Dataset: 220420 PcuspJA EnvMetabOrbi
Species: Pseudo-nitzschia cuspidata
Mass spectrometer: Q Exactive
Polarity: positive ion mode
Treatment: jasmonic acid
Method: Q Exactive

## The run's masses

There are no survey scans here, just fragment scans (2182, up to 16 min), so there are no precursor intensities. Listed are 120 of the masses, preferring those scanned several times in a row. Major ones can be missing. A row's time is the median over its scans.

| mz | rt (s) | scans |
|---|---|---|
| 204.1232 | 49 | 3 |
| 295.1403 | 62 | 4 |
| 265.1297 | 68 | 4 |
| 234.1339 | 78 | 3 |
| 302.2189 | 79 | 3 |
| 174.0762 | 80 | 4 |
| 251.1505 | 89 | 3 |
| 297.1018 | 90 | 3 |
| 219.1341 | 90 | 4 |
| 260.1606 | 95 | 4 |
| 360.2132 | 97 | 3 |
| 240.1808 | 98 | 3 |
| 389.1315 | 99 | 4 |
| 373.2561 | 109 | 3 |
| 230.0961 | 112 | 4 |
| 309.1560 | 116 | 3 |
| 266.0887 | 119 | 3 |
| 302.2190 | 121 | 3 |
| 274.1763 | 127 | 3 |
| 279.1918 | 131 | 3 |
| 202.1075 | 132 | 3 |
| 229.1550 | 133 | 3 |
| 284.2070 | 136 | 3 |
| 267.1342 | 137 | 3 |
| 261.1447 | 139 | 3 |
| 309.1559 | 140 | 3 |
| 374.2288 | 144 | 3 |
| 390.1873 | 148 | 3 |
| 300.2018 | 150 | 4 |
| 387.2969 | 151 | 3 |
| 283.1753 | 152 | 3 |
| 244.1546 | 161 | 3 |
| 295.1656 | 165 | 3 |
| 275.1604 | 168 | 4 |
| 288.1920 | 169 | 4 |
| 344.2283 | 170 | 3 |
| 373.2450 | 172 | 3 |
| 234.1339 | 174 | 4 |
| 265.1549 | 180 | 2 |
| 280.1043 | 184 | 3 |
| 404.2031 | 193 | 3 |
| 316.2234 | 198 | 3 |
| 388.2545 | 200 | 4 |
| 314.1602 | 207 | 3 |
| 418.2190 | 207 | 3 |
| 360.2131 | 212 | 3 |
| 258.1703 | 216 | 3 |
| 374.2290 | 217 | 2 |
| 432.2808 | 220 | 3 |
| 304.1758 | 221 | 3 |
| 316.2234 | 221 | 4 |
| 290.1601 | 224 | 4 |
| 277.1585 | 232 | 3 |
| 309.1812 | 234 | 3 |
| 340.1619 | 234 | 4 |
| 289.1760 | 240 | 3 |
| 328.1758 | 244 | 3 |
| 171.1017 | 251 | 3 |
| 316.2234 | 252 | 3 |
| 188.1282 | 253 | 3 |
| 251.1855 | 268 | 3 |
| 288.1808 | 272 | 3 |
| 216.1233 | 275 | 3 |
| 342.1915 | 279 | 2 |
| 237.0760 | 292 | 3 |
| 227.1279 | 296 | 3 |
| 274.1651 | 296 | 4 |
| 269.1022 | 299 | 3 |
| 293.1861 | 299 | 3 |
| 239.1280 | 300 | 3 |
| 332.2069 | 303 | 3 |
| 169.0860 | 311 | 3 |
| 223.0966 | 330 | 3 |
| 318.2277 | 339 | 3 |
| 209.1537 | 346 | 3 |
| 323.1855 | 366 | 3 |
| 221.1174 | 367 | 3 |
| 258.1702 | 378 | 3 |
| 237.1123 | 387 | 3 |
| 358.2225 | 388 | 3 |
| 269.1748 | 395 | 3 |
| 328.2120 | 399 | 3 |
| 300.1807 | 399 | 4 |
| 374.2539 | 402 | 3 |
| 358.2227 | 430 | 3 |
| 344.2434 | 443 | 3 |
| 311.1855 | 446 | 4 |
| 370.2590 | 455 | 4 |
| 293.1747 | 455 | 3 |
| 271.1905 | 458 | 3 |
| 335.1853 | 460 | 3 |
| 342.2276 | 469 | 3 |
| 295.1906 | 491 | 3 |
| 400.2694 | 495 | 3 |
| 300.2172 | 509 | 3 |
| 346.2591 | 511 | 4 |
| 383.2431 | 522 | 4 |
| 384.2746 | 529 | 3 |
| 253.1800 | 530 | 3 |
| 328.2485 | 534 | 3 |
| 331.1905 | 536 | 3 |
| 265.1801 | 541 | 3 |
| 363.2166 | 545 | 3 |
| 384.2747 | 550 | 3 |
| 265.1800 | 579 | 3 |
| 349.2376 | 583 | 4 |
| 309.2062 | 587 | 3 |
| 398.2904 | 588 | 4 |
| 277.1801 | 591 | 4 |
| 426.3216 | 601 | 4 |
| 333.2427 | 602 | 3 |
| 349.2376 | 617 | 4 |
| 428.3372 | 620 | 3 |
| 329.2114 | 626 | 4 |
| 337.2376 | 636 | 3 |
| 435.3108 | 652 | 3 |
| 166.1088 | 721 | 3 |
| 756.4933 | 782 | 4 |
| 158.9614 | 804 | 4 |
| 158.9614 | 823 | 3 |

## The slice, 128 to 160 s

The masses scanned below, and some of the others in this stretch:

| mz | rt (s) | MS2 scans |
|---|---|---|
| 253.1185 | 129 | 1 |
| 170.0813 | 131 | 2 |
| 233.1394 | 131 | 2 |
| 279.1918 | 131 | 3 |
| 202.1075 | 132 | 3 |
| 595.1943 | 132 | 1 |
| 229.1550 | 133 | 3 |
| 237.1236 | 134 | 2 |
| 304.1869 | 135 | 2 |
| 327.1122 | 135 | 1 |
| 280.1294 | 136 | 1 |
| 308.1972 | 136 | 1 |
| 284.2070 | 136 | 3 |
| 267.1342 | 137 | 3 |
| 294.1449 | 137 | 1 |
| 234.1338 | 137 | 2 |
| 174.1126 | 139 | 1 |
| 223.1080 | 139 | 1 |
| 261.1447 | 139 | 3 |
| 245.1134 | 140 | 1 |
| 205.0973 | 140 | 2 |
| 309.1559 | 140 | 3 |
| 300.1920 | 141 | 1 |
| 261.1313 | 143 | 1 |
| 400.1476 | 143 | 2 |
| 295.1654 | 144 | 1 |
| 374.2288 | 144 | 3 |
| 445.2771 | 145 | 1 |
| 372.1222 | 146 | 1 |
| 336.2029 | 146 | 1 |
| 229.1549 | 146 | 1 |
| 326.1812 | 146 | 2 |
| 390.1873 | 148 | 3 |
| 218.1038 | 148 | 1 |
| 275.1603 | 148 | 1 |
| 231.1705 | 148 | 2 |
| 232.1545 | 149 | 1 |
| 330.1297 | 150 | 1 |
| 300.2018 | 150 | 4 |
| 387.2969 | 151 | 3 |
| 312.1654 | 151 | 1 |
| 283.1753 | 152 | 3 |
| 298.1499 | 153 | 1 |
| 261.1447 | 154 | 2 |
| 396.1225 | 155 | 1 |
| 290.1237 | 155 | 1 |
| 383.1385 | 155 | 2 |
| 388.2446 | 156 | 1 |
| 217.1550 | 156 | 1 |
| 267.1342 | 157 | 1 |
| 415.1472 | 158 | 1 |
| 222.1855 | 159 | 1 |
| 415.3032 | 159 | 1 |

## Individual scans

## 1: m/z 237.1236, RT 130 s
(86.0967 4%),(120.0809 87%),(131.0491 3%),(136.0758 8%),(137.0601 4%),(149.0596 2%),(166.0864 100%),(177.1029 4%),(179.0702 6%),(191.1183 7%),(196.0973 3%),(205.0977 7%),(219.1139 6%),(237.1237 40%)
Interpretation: C12H17N2O3+; most likely C12H16N2O3 as [M+H]+. No structure assigned. (p = 0.98).
Peak assignments:
  237.1237 = C12H17N2O3+ precursor
  219.1139 = C12H15N2O2+ (H2O lost)
  205.0977 = C11H13N2O2+ (CH4O lost)
  191.1183 = C11H15N2O+ (CH2O2 lost)
  179.0702 = C10H11O3+ (C2H6N2 lost)
  177.1029 = C10H13N2O+ (C2H4O2 lost)
  166.0864 = C9H12NO2+ (C3H5NO lost)
  136.0758 = C8H10NO+
  120.0809 = C8H10N+
  86.0967 = C5H12N+
Possible structures for C12H16N2O3 [M+H]+ (probability):
  Ala-phe, CC(N)C(=O)NC(Cc1ccccc1)C(=O)O: 0.30
  not listed: 0.70

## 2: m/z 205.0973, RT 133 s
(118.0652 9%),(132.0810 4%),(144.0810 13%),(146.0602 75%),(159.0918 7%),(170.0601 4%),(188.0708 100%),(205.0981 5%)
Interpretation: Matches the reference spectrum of Tryptophan. Formula C11H12N2O2, ion [M+H]+, structure NC(Cc1c[nH]c2ccccc12)C(=O)O. The spectrum does not separate it from O=C(O)CNCc1c[nH]c2ccccc12.
Peak assignments:
  205.0981 = C11H13N2O2+ precursor
  188.0708 = C11H10NO2+ (NH3 lost)
  170.0601 = C11H8NO+ (H2O + NH3 lost)
  159.0918 = C10H11N2+ (CH2O2 lost)
  146.0602 = C9H8NO+ (C2H5NO lost)
  144.0810 = C10H10N+ (CH3NO2 lost)
  132.0810 = C9H10N+ (C2H3NO2 lost)
  118.0652 = C8H8N+ (C3H5NO2 lost)

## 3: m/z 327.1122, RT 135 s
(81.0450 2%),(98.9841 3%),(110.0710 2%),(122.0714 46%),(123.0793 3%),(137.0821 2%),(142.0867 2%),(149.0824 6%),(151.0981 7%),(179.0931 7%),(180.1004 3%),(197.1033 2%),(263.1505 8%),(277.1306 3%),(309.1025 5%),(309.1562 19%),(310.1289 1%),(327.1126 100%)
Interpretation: Low-mass fragments fit 151.0981 C7H11N4+, 149.0824 C7H9N4+, 122.0714 C6H8N3+. No formula scored well. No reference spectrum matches.

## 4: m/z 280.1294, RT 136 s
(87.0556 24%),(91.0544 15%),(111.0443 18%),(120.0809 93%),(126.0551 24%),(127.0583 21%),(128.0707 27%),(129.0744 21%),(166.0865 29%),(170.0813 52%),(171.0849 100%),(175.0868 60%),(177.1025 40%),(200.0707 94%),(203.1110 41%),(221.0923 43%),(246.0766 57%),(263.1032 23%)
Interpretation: Composition C13H18N3O4+; not identified further. (p = 0.94). Class: Carboxylic acids and derivatives.
Peak assignments:
  263.1032 = C13H15N2O4+ (NH3 lost)
  221.0923 = C11H13N2O3+ (C2H5NO lost)
  200.0707 = C12H10NO2+
  177.1025 = C10H13N2O+
  175.0868 = C10H11N2O+
  170.0813 = C8H12NO3+
  166.0865 = C9H12NO2+
  128.0707 = C6H10NO2+
  126.0551 = C6H8NO2+
  120.0809 = C8H10N+
  111.0443 = C6H7O2+
  91.0544 = C7H7+
  87.0556 = C3H7N2O+

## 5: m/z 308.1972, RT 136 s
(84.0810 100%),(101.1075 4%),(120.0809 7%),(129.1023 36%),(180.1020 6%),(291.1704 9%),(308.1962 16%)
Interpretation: [M+H]+ of C16H25N3O3; a weak lead is COC(=O)C(Cc1ccccc1)NC(=O)C(N)CCCCN or something close to it. (p = 0.68).
Peak assignments:
  308.1962 = C16H26N3O3+ precursor
  291.1704 = C16H23N2O3+ (NH3 lost)
  180.1020 = C10H14NO2+
  129.1023 = C6H13N2O+
  120.0809 = C8H10N+
  84.0810 = C5H10N+

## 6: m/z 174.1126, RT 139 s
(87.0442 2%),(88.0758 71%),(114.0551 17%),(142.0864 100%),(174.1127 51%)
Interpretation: C8H16NO3+; most likely C8H15NO3 as [M+H]+. No structure assigned. (p = 0.98).
Peak assignments:
  174.1127 = C8H16NO3+ precursor
  142.0864 = C7H12NO2+ (CH4O lost)
  114.0551 = C5H8NO2+ (C3H8O lost)
  88.0758 = C4H10NO+ (C4H6O2 lost)
Possible structures for C8H15NO3 [M+H]+ (probability):
  3-methoxy-1-morpholin-4-ylpropan-1-one, COCCC(=O)N1CCOCC1: 0.45
  not listed: 0.55

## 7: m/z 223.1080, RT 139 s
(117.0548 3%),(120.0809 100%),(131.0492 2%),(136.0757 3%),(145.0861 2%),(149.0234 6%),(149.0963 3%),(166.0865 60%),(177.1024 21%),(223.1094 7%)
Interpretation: Level 2: Glycyl-L-phenylalanine | C11H14N2O3 | [M+H]+ | NCC(=O)NC(Cc1ccccc1)C(=O)O.
Peak assignments:
  223.1094 = C11H15N2O3+ precursor
  177.1024 = C10H13N2O+ (CH2O2 lost)
  166.0865 = C9H12NO2+ (C2H3NO lost)
  131.0492 = C9H7O+ (C2H8N2O2 lost)
  120.0809 = C8H10N+ phenylalanine immonium

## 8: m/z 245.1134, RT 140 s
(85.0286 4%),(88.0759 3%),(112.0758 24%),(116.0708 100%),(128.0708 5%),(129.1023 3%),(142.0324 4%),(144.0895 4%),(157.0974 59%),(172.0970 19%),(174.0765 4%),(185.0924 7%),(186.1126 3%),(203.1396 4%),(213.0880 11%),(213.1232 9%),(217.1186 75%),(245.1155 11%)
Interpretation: C10H17N2O5+; most likely C10H16N2O5 as [M+H]+. No structure assigned. (p = 0.73).
Peak assignments:
  245.1155 = C10H17N2O5+ precursor
  217.1186 = C9H17N2O4+ (CO lost)
  213.0880 = C9H13N2O4+ (CH4O lost)
  185.0924 = C8H13N2O3+ (C2H4O2 lost)
  172.0970 = C8H14NO3+ (C2H3NO2 lost)
  157.0974 = C7H13N2O2+ (C3H4O3 lost)
  128.0708 = C6H10NO2+
  116.0708 = C5H10NO2+
  112.0758 = C6H10NO+
  85.0286 = C4H5O2+

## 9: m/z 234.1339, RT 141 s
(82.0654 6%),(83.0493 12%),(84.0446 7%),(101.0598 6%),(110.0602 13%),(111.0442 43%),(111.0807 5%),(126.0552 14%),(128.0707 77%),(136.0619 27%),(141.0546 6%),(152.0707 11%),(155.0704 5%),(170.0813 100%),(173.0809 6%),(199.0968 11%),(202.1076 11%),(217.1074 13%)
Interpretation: C10H20NO5+; most likely C10H19NO5 as [M+H]+. No structure assigned. (p = 0.89).
Peak assignments:
  217.1074 = C10H17O5+ (NH3 lost)
  202.1076 = C9H16NO4+ (CH4O lost)
  199.0968 = C10H15O4+ (H2O + NH3 lost)
  173.0809 = C8H13O4+ (C2H7NO lost)
  170.0813 = C8H12NO3+
  155.0704 = C8H11O3+
  152.0707 = C8H10NO2+
  141.0546 = C7H9O3+
  128.0707 = C6H10NO2+
  126.0552 = C6H8NO2+
  111.0807 = C7H11O+
  111.0442 = C6H7O2+
  110.0602 = C6H8NO+
  101.0598 = C5H9O2+
  84.0446 = C4H6NO+
  83.0493 = C5H7O+
  82.0654 = C5H8N+

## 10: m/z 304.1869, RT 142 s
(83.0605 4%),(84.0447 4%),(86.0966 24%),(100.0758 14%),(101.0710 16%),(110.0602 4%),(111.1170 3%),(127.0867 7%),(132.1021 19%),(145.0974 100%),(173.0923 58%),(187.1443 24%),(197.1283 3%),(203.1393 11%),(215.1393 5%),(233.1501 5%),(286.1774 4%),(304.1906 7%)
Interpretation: C13H26N3O5+; most likely C13H25N3O5 as [M+H]+. No structure assigned. (p = 0.97). Class: Polypeptides.
Peak assignments:
  304.1906 = C13H26N3O5+ precursor
  233.1501 = C10H21N2O4+ (C3H5NO lost)
  215.1393 = C10H19N2O3+ (C3H7NO2 lost)
  203.1393 = C9H19N2O3+
  187.1443 = C9H19N2O2+
  173.0923 = C7H13N2O3+
  145.0974 = C6H13N2O2+
  132.1021 = C6H14NO2+
  127.0867 = C6H11N2O+
  101.0710 = C4H9N2O+
  100.0758 = C5H10NO+
  86.0966 = C5H12N+
  84.0447 = C4H6NO+
Possible structures for C13H25N3O5 [M+H]+ (probability):
  Ala-Thr-Leu, CC(C)CC(NC(=O)C(NC(=O)C(C)N)C(C)O)C(=O)O: 0.10
  Thr-Ala-Leu, CC(C)CC(NC(=O)C(C)NC(=O)C(N)C(C)O)C(=O)O: 0.06
  Ala-Thr-Ile, CCC(C)C(NC(=O)C(NC(=O)C(C)N)C(C)O)C(=O)O: 0.04
  not listed: 0.80

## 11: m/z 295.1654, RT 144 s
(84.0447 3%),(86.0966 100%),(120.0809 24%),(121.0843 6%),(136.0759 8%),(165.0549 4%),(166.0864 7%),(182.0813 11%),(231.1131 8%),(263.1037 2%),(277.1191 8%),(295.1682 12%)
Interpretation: [M+H]+ of C15H22N2O4; a weak lead is H-Leu-Tyr-OH, CC(C)CC(N)C(=O)NC(Cc1ccc(O)cc1)C(=O)O or something close to it. (p = 0.55).
Peak assignments:
  295.1682 = C15H23N2O4+ precursor
  231.1131 = C13H15N2O2+
  182.0813 = C9H12NO3+
  166.0864 = C9H12NO2+
  165.0549 = C9H9O3+
  136.0759 = C8H10NO+
  120.0809 = C8H10N+
  86.0966 = C5H12N+

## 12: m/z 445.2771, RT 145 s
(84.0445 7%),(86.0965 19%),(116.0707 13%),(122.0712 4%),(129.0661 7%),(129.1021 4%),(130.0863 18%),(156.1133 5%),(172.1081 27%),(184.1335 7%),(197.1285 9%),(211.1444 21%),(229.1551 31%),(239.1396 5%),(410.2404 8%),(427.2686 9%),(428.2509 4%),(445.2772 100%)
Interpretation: C19H37N6O6+; most likely C19H36N6O6 as [M+H]+. No structure assigned. (p = 0.99).
Peak assignments:
  445.2772 = C19H37N6O6+ precursor
  428.2509 = C19H34N5O6+ (NH3 lost)
  410.2404 = C19H32N5O5+ (H2O + NH3 lost)
  239.1396 = C12H19N2O3+
  229.1551 = C11H21N2O3+
  211.1444 = C11H19N2O2+
  197.1285 = C10H17N2O2+
  184.1335 = C10H18NO2+
  172.1081 = C7H14N3O2+
  156.1133 = C7H14N3O+
  130.0863 = C6H12NO2+
  129.1021 = C6H13N2O+
  129.0661 = C5H9N2O2+
  122.0712 = C6H8N3+
  116.0707 = C5H10NO2+
  86.0965 = C5H12N+
  84.0445 = C4H6NO+

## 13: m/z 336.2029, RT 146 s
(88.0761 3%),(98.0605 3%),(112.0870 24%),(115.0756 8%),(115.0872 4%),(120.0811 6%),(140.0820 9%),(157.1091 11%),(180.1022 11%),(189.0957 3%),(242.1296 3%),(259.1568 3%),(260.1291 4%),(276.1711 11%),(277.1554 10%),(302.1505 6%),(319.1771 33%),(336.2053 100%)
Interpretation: C16H26N5O3+; most likely C16H25N5O3 as [M+H]+. No structure assigned. (p = 0.93).
Peak assignments:
  336.2053 = C16H26N5O3+ precursor
  319.1771 = C16H23N4O3+ (NH3 lost)
  277.1554 = C15H21N2O3+ (CH5N3 lost)
  276.1711 = C15H22N3O2+ (CH4N2O lost)
  242.1296 = C14H16N3O+
  180.1022 = C10H14NO2+
  157.1091 = C6H13N4O+
  140.0820 = C6H10N3O+
  120.0811 = C8H10N+
  115.0872 = C5H11N2O+
  115.0756 = C6H11O2+
  112.0870 = C5H10N3+
  98.0605 = C5H8NO+
  88.0761 = C4H10NO+

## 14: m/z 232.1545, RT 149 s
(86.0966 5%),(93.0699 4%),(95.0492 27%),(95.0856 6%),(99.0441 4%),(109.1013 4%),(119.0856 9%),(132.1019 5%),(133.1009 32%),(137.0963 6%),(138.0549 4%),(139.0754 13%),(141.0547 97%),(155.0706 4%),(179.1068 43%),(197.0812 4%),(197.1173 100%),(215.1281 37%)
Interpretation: C11H22NO4+; most likely C11H18O4 as [M+NH4]+. No structure assigned. (p = 0.98).
Peak assignments:
  215.1281 = C11H19O4+ (NH3 lost)
  197.1173 = C11H17O3+ (H2O + NH3 lost)
  179.1068 = C11H15O2+ (2 H2O + NH3 lost)
  139.0754 = C8H11O2+
  119.0856 = C9H11+
  99.0441 = C5H7O2+
  95.0856 = C7H11+
  95.0492 = C6H7O+
  93.0699 = C7H9+

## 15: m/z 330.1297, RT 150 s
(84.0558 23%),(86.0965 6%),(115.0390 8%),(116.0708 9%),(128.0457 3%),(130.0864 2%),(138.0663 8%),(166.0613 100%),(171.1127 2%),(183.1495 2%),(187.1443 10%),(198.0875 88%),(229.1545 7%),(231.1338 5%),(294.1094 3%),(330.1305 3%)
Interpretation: C13H20N3O7+; most likely C13H19N3O7 as [M+H]+. No structure assigned. (p = 0.97).
Peak assignments:
  330.1305 = C13H20N3O7+ precursor
  231.1338 = C10H19N2O4+ (C3HNO3 lost)
  198.0875 = C8H12N3O3+
  166.0613 = C7H8N3O2+
  138.0663 = C6H8N3O+
  116.0708 = C5H10NO2+
  115.0390 = C5H7O3+
  86.0965 = C5H12N+
  84.0558 = C3H6N3+
Possible structures for C13H19N3O7 [M+H]+ (probability):
  COC(=O)CCC(=O)c1ncn(C2OC(CO)C(O)C2O)c1N (in silico): 0.12
  not listed: 0.88

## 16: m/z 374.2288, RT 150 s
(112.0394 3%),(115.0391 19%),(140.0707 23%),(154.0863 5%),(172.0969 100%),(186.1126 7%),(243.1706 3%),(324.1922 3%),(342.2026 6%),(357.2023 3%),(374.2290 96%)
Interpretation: C17H32N3O6+; most likely C17H31N3O6 as [M+H]+. No structure assigned. (p = 1.00). Class: Carboxylic acids and derivatives.
Peak assignments:
  374.2290 = C17H32N3O6+ precursor
  342.2026 = C16H28N3O5+ (CH4O lost)
  186.1126 = C9H16NO3+
  172.0969 = C8H14NO3+
  154.0863 = C8H12NO2+
  140.0707 = C7H10NO2+
  115.0391 = C5H7O3+
Possible structures for C17H31N3O6 [M+H]+ (probability):
  COC(=O)CCC(=O)NCCCCNCCCNC(=O)CCC(=O)OC (in silico): 0.21
  not listed: 0.79

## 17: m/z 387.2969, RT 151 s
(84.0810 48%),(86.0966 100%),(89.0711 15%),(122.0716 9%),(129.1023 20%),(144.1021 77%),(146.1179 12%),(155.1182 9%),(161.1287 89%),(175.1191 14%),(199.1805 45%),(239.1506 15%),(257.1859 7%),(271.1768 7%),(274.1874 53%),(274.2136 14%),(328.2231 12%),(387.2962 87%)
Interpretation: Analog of isoleucylisoleucyllysine (CCC(C)C(N)C(=O)NC(C(=O)NC(CCCCN)C(=O)O)C(C)CC); mass difference +14.0157, +CH2. So [M+H]+ of C19H38N4O4. Treat the relationship as a lead only.
Peak assignments:
  387.2962 = C19H39N4O4+ precursor
  274.2136 = C13H28N3O3+
  199.1805 = C11H23N2O+
  161.1287 = C7H17N2O2+
  144.1021 = C7H14NO2+
  129.1023 = C6H13N2O+
  86.0966 = C5H12N+
  84.0810 = C5H10N+

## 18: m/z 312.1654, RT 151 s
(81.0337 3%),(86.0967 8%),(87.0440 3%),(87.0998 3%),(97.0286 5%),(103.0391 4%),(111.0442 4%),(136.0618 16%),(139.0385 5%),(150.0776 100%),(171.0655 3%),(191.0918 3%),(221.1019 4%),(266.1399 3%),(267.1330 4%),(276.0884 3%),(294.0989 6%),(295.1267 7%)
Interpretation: Ion formula probably C12H26NO8+. This spectrum alone may not be enough to confirm it.

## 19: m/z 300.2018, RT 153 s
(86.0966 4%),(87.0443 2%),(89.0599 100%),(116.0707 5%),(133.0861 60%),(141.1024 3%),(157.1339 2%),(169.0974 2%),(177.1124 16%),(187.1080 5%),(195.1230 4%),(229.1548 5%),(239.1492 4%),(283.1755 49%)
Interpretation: Best structure, with high confidence: Hexaethylene glycol, OCCOCCOCCOCCOCCOCCO (C12H26O7, [M+NH4]+). (p = 0.94).
Peak assignments:
  283.1755 = C12H27O7+ (NH3 lost)
  195.1230 = C8H19O5+
  89.0599 = C4H9O2+
Possible structures for C12H26O7 [M+NH4]+ (probability):
  Hexaethylene glycol, OCCOCCOCCOCCOCCOCCO: 0.94
  not listed: 0.06

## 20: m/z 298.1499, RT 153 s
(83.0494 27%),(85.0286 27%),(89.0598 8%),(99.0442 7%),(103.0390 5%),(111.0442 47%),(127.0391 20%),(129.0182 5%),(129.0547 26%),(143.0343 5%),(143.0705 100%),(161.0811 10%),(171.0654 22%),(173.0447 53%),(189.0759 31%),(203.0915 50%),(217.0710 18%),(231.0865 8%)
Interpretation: C11H24NO8+; most likely C11H20O8 as [M+NH4]+. No structure assigned. (p = 0.95).
Peak assignments:
  231.0865 = C10H15O6+
  217.0710 = C9H13O6+
  203.0915 = C9H15O5+
  189.0759 = C8H13O5+
  171.0654 = C8H11O4+
  161.0811 = C7H13O4+
  143.0705 = C7H11O3+
  143.0343 = C6H7O4+
  129.0547 = C6H9O3+
  129.0182 = C5H5O4+
  127.0391 = C6H7O3+
  111.0442 = C6H7O2+
  103.0390 = C4H7O3+
  99.0442 = C5H7O2+
  89.0598 = C4H9O2+
  85.0286 = C4H5O2+
  83.0494 = C5H7O+

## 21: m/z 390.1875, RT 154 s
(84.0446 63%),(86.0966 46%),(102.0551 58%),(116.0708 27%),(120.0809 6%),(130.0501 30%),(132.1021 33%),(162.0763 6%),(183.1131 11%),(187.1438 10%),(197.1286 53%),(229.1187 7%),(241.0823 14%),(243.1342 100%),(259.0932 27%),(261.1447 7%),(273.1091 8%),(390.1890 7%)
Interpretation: C16H28N3O8+; most likely C16H27N3O8 as [M+H]+. No structure assigned. (p = 0.98).
Peak assignments:
  390.1890 = C16H28N3O8+ precursor
  273.1091 = C11H17N2O6+
  261.1447 = C11H21N2O5+
  259.0932 = C10H15N2O6+
  243.1342 = C11H19N2O4+
  241.0823 = C10H13N2O5+
  229.1187 = C10H17N2O4+
  197.1286 = C10H17N2O2+
  187.1438 = C9H19N2O2+
  183.1131 = C9H15N2O2+
  162.0763 = C6H12NO4+
  132.1021 = C6H14NO2+
  130.0501 = C5H8NO3+
  120.0809 = C8H10N+
  116.0708 = C5H10NO2+
  102.0551 = C4H8NO2+
  86.0966 = C5H12N+
  84.0446 = C4H6NO+

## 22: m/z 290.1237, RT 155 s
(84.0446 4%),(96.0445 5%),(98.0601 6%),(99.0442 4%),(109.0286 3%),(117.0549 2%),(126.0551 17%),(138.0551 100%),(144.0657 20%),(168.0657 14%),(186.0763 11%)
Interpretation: Composition C12H20NO7+; not identified further. (p = 1.00).
Peak assignments:
  186.0763 = C8H12NO4+
  168.0657 = C8H10NO3+
  144.0657 = C6H10NO3+
  138.0551 = C7H8NO2+
  126.0551 = C6H8NO2+
  99.0442 = C5H7O2+
  98.0601 = C5H8NO+
  96.0445 = C5H6NO+
  84.0446 = C4H6NO+

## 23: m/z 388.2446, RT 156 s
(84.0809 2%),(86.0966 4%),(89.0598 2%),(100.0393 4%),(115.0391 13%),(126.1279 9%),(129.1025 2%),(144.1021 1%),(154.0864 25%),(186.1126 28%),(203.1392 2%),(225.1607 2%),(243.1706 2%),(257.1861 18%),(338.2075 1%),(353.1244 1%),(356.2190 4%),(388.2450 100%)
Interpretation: Composition C18H34N3O6+; not identified further. (p = 0.99). Class: Carboxylic acids and derivatives.
Peak assignments:
  388.2450 = C18H34N3O6+ precursor
  356.2190 = C17H30N3O5+ (CH4O lost)
  338.2075 = C17H28N3O4+
  257.1861 = C13H25N2O3+
  243.1706 = C12H23N2O3+
  225.1607 = C12H21N2O2+
  203.1392 = C9H19N2O3+
  186.1126 = C9H16NO3+
  154.0864 = C8H12NO2+
  144.1021 = C7H14NO2+
  129.1025 = C6H13N2O+
  126.1279 = C8H16N+
  115.0391 = C5H7O3+
  100.0393 = C4H6NO2+
  89.0598 = C4H9O2+
  86.0966 = C5H12N+
  84.0809 = C5H10N+

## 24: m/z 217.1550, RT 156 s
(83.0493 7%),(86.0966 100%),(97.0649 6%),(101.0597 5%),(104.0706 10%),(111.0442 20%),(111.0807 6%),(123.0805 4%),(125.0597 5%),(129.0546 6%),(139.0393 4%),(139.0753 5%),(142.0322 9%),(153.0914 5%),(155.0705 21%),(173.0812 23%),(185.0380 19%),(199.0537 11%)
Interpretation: Low-mass fragments fit 129.0546 C6H9O3+, 111.0807 C7H11O+, 104.0706 C4H10NO2+, 97.0649 C6H9O+, 86.0966 C5H12N+, 83.0493 C5H7O+. Commonly read as 86.0966 (leucine or isoleucine immonium), though other structures fit. Ranked ion formulas (unconfirmed): C10H21N2O3+, score 0.15. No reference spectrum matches.

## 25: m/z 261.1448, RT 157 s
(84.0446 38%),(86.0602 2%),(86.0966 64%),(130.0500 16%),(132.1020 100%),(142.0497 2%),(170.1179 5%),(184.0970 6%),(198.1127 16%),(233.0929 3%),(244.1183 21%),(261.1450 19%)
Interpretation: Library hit: gamma-Glutamylleucine; C11H20N2O5; [M+H]+; CC(C)CC(NC(=O)CCC(N)C(=O)O)C(=O)O. No standard was run, so an isomer is possible.
Peak assignments:
  261.1450 = C11H21N2O5+ precursor
  244.1183 = C11H18NO5+ (NH3 lost)
  198.1127 = C10H16NO3+ (CH5NO2 lost)
  170.1179 = C9H16NO2+ (C2H5NO3 lost)
  142.0497 = C6H8NO3+
  132.1020 = C6H14NO2+
  130.0500 = C5H8NO3+
  86.0966 = C5H12N+
  86.0602 = C4H8NO+
  84.0446 = C4H6NO+

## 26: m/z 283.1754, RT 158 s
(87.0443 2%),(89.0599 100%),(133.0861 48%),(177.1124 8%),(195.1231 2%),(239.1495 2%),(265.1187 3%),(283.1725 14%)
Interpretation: Elutes with scan 19, and together they fit one molecule, C12H26O7, as [M+NH4]+ there and [M+H]+ here. Neutral formula C12H26O7 ([M+H]+); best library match Hexaethylene glycol, SMILES C(CO)OCCOCCOCCOCCOCCO.
Peak assignments:
  283.1725 = C12H27O7+ precursor
  239.1495 = C10H23O6+ (C2H4O lost)
  195.1231 = C8H19O5+ (C4H8O2 lost)
  177.1124 = C8H17O4+
  89.0599 = C4H9O2+
  87.0443 = C4H7O2+

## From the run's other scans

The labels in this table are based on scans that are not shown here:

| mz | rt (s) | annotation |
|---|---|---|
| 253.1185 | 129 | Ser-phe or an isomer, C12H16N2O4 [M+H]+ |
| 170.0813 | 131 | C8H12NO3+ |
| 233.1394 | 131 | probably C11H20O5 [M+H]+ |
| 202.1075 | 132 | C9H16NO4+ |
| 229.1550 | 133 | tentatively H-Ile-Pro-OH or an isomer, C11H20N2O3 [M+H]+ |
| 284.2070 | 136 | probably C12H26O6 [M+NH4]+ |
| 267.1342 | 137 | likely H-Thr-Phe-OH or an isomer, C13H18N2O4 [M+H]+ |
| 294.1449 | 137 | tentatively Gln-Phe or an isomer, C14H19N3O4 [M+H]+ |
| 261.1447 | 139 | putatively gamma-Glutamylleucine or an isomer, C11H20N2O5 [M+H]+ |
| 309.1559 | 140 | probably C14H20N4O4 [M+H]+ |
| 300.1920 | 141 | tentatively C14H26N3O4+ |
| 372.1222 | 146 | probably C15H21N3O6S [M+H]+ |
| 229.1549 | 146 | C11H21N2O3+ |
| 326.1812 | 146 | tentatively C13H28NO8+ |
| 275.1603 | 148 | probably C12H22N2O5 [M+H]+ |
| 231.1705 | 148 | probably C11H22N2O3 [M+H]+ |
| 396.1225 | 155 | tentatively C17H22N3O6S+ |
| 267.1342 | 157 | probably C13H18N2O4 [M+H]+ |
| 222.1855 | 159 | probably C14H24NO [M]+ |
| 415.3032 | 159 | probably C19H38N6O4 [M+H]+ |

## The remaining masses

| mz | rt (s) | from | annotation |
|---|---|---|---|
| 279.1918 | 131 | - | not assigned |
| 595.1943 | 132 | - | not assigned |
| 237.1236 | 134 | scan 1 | probably C12H16N2O3 [M+H]+ |
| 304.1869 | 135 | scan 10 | probably C13H25N3O5 [M+H]+ |
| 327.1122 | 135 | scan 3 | not assigned |
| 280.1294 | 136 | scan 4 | C13H18N3O4+ |
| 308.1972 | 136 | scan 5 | tentatively COC(=O)C(Cc1ccccc1)NC(=O)C(N)CCCCN or an isomer, C16H25N3O3 [M+H]+ |
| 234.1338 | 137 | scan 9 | probably C10H19NO5 [M+H]+ |
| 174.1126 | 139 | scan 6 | probably C8H15NO3 [M+H]+ |
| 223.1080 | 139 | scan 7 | putatively Glycyl-L-phenylalanine, C11H14N2O3 [M+H]+ |
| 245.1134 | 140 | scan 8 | probably C10H16N2O5 [M+H]+ |
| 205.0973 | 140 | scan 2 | putatively Tryptophan or an isomer, C11H12N2O2 [M+H]+ |
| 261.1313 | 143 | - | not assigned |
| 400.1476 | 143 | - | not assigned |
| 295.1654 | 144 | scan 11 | tentatively H-Leu-Tyr-OH or an isomer, C15H22N2O4 [M+H]+ |
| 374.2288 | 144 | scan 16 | probably C17H31N3O6 [M+H]+ |
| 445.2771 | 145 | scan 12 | probably C19H36N6O6 [M+H]+ |
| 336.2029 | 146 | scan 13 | probably C16H25N5O3 [M+H]+ |
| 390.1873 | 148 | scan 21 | probably C16H27N3O8 [M+H]+ |
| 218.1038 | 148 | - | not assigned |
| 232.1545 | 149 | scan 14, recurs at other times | probably C11H18O4 [M+NH4]+ (perhaps background, or a peak's tail) |
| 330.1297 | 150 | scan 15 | probably C13H19N3O7 [M+H]+ |
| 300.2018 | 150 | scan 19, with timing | probably [M+NH4]+ of the molecule that gives 283.1753 (putatively Hexaethylene glycol), usually a lab contaminant |
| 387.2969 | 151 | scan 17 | probably C19H38N4O4 [M+H]+ |
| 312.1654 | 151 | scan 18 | tentatively C12H26NO8+ |
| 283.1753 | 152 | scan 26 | putatively Hexaethylene glycol, C12H26O7 [M+H]+, usually a lab contaminant |
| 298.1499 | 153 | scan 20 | probably C11H20O8 [M+NH4]+ |
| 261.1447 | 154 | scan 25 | putatively gamma-Glutamylleucine or an isomer, C11H20N2O5 [M+H]+ |
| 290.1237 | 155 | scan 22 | C12H20NO7+ |
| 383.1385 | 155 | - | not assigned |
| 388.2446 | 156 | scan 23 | C18H34N3O6+ |
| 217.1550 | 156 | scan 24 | not assigned |
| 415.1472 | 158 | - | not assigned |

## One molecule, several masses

- At 152 s, 2 masses probably come from one molecule, putatively Hexaethylene glycol (C12H26O7), usually a lab contaminant: 283.1753 [M+H]+ and 300.2018 [M+NH4]+.